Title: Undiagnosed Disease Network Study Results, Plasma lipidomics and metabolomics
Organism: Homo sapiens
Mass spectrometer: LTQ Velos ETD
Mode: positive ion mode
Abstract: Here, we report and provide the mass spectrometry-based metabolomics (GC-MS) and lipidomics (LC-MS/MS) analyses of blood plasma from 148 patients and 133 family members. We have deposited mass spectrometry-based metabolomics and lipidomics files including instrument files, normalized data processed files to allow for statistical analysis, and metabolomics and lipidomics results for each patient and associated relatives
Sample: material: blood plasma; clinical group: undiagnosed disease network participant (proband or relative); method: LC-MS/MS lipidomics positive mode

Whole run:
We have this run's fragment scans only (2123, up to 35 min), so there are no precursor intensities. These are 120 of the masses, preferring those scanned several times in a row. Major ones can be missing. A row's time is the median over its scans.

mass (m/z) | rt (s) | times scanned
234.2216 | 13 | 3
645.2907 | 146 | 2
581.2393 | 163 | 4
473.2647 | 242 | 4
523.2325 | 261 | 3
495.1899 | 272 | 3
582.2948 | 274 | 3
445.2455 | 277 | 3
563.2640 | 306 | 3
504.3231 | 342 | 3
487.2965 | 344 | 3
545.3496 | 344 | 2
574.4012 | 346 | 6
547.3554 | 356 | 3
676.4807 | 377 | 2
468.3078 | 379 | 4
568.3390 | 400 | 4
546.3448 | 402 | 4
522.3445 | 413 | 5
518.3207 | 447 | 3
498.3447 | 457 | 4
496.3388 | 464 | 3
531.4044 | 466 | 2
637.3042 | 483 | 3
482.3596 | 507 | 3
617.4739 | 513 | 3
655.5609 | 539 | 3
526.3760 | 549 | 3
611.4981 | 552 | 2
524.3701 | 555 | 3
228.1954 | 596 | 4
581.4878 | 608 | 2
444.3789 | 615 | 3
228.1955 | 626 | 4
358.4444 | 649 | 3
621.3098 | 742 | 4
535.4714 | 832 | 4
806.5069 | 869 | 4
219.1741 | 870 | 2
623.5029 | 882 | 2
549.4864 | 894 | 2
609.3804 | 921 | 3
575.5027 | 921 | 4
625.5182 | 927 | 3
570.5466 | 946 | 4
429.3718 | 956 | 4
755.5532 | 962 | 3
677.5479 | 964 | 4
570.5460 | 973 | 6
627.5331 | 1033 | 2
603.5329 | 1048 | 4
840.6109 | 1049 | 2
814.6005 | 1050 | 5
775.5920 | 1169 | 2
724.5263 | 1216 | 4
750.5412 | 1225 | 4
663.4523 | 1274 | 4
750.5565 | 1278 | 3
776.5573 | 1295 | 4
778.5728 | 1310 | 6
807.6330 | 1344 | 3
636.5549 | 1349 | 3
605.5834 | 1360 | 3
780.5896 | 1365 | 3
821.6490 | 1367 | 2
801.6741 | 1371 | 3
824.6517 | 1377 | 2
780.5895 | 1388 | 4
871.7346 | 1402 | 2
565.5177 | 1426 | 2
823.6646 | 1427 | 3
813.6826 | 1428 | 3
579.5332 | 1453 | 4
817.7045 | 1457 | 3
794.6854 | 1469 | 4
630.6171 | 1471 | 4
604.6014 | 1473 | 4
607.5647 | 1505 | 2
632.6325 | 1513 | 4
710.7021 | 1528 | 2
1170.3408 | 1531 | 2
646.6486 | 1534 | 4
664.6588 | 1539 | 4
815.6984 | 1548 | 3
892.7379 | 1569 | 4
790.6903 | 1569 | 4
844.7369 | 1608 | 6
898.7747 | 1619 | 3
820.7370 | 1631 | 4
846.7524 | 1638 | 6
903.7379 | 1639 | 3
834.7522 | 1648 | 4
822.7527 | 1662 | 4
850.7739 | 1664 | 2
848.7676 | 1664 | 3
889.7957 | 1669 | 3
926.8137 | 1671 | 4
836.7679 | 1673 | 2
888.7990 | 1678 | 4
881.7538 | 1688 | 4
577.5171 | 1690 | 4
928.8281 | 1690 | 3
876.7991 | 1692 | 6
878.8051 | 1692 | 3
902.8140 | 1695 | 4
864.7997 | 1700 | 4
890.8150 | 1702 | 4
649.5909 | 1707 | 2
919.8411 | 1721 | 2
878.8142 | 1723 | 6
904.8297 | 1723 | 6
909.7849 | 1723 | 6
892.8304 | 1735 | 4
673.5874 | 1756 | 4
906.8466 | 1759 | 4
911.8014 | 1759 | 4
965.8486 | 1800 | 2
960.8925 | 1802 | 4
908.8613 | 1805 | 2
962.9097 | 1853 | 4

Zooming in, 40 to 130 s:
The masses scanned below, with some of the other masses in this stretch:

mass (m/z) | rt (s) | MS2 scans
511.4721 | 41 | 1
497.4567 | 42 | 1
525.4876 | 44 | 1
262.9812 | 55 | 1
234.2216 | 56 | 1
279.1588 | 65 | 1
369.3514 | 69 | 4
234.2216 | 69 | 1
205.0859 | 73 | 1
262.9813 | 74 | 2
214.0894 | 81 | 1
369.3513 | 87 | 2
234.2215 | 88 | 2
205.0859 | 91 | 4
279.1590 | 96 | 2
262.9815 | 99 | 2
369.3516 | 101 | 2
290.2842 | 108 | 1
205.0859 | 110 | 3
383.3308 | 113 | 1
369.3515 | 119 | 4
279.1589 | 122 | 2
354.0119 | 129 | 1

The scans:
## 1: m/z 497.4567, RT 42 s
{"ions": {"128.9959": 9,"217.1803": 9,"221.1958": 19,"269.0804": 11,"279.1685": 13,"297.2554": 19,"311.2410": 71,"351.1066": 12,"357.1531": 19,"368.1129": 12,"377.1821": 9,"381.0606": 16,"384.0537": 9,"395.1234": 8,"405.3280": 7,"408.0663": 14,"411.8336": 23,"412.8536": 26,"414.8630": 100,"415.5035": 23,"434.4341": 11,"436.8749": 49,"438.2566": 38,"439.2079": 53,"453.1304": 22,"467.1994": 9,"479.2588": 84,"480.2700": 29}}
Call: Tentative composition C31H61O4+. This scan alone may not settle the call. Much of the strong signal is not assigned to this ion.

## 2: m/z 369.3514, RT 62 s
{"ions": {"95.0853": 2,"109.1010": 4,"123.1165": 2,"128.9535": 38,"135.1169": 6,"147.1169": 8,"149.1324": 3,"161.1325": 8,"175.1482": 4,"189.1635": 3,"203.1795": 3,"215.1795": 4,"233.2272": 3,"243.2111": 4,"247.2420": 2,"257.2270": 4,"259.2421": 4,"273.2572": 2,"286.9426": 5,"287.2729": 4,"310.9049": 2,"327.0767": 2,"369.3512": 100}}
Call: Tentatively Cholesterol, CC(C)CCCC(C)C1CCC2C3CC=C4CC(O)CCC4(C)C3CCC12C (C27H46O, [M+H-H2O]+).

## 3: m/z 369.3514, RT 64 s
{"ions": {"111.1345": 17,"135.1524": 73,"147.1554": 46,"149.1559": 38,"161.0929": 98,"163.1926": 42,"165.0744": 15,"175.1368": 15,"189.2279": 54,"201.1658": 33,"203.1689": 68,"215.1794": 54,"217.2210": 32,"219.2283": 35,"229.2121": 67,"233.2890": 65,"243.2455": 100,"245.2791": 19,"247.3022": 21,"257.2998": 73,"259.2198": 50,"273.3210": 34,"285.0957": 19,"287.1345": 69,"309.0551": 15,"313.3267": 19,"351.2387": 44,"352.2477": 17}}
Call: The ion is C27H45+. This scan alone may not settle the call. Much of the strong signal is not assigned to this ion.

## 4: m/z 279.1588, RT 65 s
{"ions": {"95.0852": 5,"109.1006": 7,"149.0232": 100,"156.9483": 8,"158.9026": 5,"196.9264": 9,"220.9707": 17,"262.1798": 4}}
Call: C16H23O4+; most likely C16H22O4 as [M+H]+. No structure assigned. Estimated probability 0.95.
Peak formulas, by exact mass:
- 95.0852 C7H11+
- 109.1006 C8H13+
- 149.0232 C8H5O3+

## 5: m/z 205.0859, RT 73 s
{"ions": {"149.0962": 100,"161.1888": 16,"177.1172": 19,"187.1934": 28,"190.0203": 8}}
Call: Tentative composition C12H13O3+. This scan alone may not settle the call. Estimated probability 0.59.
Peak formulas, by exact mass:
- 149.0962 C10H13O+

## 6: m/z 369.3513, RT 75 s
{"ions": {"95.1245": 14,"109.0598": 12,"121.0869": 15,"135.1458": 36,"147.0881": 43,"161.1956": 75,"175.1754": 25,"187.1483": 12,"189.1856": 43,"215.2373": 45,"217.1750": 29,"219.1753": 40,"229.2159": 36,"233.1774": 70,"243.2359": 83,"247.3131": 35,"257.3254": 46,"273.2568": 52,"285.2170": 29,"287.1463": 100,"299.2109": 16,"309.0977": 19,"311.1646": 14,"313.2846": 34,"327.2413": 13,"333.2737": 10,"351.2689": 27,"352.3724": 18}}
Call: The ion is C27H45+. This scan alone may not settle the call. Much of the strong signal is not assigned to this ion.

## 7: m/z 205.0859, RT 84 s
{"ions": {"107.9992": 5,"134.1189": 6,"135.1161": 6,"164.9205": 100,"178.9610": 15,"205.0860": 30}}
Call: Reads as inorganic or metal-containing ion. This scan alone may not settle the call. Estimated probability 0.78.

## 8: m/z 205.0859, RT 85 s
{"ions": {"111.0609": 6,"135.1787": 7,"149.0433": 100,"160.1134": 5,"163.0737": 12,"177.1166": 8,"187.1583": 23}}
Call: Reads as siloxane background ion. Estimated probability 0.95.

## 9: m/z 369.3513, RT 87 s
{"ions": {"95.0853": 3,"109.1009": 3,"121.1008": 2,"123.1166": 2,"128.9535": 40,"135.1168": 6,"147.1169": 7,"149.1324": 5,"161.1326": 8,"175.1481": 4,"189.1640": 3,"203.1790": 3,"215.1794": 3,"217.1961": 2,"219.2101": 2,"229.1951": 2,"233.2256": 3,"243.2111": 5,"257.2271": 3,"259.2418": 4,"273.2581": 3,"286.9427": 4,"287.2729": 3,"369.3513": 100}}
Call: Tentatively Cholesterol, CC(C)CCCC(C)C1CCC2C3CC=C4CC(O)CCC4(C)C3CCC12C (C27H46O, [M+H-H2O]+).

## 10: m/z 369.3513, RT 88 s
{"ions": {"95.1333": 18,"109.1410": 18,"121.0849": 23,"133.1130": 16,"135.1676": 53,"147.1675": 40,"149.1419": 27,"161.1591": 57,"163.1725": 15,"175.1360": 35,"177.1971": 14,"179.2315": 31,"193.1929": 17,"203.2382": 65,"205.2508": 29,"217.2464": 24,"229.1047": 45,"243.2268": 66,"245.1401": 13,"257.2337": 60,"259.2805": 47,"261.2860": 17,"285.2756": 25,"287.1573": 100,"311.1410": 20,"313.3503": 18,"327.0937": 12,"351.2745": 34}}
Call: The ion is C27H45+. This scan alone may not settle the call. Much of the strong signal is not assigned to this ion.

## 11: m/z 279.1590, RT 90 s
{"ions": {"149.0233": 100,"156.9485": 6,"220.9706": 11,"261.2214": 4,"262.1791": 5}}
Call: C16H23O4+; most likely C16H22O4 as [M+H]+. No structure assigned. Estimated probability 0.96. Class: Benzene and substituted derivatives.
Peak formulas, by exact mass:
- 149.0233 C8H5O3+

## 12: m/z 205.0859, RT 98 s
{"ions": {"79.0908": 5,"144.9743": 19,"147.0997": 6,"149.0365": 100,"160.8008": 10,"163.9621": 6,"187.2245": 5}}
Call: Reads as inorganic or metal-containing ion. This scan alone may not settle the call. Estimated probability 0.78.

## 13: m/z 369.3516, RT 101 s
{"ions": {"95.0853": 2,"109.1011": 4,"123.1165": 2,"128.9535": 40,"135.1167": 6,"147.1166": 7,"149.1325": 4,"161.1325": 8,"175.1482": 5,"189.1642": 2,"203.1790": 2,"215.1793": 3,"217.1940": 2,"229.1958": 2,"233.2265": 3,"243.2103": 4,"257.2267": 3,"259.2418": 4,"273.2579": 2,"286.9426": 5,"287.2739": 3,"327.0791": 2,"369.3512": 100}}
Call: Low-mass fragments fit 161.1325 C12H17+, 149.1325 C11H17+, 147.1166 C11H15+, 135.1167 C10H15+, 109.1011 C8H13+.

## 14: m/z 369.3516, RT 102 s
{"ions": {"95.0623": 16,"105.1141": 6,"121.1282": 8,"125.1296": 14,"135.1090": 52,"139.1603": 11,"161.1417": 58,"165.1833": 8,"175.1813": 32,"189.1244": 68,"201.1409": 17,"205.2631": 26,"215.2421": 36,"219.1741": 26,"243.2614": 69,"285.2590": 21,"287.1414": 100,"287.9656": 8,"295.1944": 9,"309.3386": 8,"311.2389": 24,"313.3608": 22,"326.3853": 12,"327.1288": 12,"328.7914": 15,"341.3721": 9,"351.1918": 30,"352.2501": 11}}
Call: Tentative composition C27H45+. This scan alone may not settle the call. Much of the strong signal is not assigned to this ion.

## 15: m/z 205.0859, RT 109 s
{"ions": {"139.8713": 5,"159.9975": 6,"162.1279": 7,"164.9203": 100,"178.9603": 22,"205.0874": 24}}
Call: Reads as inorganic or metal-containing ion. This scan alone may not settle the call. Estimated probability 0.78.

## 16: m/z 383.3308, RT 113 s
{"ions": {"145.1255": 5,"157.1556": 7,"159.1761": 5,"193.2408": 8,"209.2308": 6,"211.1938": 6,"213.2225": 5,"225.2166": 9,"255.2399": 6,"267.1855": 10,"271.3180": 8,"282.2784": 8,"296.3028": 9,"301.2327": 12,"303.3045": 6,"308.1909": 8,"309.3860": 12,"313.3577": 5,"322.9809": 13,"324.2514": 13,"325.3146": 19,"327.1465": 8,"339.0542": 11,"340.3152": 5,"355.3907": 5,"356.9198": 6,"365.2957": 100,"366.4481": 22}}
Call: Tentative composition C27H43O+. This scan alone may not settle the call. Much of the strong signal is not assigned to this ion.

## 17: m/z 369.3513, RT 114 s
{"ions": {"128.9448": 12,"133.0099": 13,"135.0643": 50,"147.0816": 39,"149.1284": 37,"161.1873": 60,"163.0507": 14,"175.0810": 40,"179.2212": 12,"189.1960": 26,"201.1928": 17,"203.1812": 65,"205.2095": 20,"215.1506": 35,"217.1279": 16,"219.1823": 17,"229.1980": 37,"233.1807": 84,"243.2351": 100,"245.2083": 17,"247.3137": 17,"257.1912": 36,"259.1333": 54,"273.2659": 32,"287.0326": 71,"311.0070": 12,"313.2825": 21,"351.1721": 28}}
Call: The ion is C27H45+. This scan alone may not settle the call. Much of the strong signal is not assigned to this ion.

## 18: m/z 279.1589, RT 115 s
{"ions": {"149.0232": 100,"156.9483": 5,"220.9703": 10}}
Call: C16H23O4+; most likely C16H22O4 as [M+H]+. No structure assigned. Estimated probability 0.96. Class: Benzene and substituted derivatives.
Peak formulas, by exact mass:
- 149.0232 C8H5O3+

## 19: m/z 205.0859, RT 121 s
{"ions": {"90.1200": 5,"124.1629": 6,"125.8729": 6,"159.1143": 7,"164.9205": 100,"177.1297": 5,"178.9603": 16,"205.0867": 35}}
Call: Reads as inorganic or metal-containing ion. Estimated probability 0.80.

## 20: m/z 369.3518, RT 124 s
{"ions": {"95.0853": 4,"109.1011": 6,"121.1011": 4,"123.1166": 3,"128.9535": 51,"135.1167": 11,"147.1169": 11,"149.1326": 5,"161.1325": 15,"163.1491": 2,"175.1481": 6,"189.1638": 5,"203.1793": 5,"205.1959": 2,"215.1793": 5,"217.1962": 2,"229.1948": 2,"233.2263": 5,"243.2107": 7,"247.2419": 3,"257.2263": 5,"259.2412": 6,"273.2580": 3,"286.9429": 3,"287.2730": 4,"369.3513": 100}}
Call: Tentatively Cholesterol, CC(C)CCCC(C)C1CCC2C3CC=C4CC(O)CCC4(C)C3CCC12C (C27H46O, [M+H-H2O]+). Estimated probability 0.59. Class: Steroids and steroid derivatives.
Peak formulas, by exact mass:
- 95.0853 C7H11+
- 109.1011 C8H13+
- 121.1011 C9H13+
- 123.1166 C9H15+
- 135.1167 C10H15+
- 147.1169 C11H15+
- 149.1326 C11H17+
- 161.1325 C12H17+
- 175.1481 C13H19+
- 189.1638 C14H21+
- 203.1793 C15H23+
- 205.1959 C15H25+
- 215.1793 C16H23+
- 229.1948 C17H25+
- 233.2263 C17H29+
- 243.2107 C18H27+
- 247.2419 C18H31+
- 257.2263 C19H29+
- 259.2412 C19H31+
- 273.2580 C20H33+
- 287.2730 C21H35+
- 369.3513 C27H45+ precursor
Chance of each structure for C27H46O [M+H-H2O]+:
- Cholesterol, CC(C)CCCC(C)C1CCC2C3CC=C4CC(O)CCC4(C)C3CCC12C, p=0.59
- none of these, p=0.41

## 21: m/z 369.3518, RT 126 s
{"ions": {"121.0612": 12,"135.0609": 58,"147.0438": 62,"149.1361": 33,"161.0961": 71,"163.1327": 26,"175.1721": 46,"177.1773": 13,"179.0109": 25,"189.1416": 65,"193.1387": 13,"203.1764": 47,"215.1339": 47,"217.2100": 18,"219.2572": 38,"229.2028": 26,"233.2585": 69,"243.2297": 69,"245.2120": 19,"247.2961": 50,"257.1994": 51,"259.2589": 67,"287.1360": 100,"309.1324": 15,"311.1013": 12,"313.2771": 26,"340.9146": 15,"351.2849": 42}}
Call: The ion is C27H45+. This scan alone may not settle the call. Much of the strong signal is not assigned to this ion.

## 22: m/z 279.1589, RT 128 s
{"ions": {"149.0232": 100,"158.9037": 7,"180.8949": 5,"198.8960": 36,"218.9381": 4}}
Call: C16H23O4+; most likely C16H22O4 as [M+H]+. No structure assigned. Estimated probability 0.70. Class: Benzene and substituted derivatives.
Peak formulas, by exact mass:
- 149.0232 C8H5O3+
Chance of each structure for C16H22O4 [M+H]+:
- Octyl hydrogen phthalate, CCCCCCCCOC(=O)c1ccccc1C(=O)O, p=0.16
- Dibutyl phthalate, CCCCOC(=O)c1ccccc1C(=O)OCCCC, p=0.05
- Diisobutyl phthalate, CC(C)COC(=O)c1ccccc1C(=O)OCC(C)C, p=0.05
- none of these, p=0.74

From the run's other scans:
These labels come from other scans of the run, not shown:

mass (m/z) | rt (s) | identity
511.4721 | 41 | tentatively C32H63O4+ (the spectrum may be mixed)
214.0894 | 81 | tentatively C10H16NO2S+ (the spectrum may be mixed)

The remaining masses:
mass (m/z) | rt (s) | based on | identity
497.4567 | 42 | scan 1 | tentatively C31H61O4+ (the spectrum may be mixed)
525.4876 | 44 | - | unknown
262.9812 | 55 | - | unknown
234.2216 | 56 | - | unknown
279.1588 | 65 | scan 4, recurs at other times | probably C16H22O4 [M+H]+ (perhaps background, or a peak's tail)
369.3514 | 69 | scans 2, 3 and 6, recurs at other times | tentatively Cholesterol, C27H46O [M+H-H2O]+ (perhaps background, or a peak's tail)
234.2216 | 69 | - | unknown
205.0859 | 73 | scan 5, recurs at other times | tentatively C12H13O3+ (perhaps background, or a peak's tail)
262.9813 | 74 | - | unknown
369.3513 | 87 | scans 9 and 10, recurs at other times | tentatively Cholesterol, C27H46O [M+H-H2O]+ (perhaps background, or a peak's tail)
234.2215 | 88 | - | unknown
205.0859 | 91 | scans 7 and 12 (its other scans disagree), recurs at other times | probably an inorganic or metal-containing ion (perhaps background, or a peak's tail)
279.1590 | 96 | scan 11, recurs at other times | probably C16H22O4 [M+H]+ (perhaps background, or a peak's tail)
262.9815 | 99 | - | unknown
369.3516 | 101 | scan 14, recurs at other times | tentatively C27H45+ (the spectrum may be mixed) (perhaps background, or a peak's tail)
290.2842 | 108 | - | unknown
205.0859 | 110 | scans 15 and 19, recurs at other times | probably an inorganic or metal-containing ion (perhaps background, or a peak's tail)
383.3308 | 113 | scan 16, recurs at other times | tentatively C27H43O+ (the spectrum may be mixed) (perhaps background, or a peak's tail)
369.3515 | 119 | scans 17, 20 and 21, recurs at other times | tentatively Cholesterol, C27H46O [M+H-H2O]+ (perhaps background, or a peak's tail)
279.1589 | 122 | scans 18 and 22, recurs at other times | probably C16H22O4 [M+H]+ (perhaps background, or a peak's tail)
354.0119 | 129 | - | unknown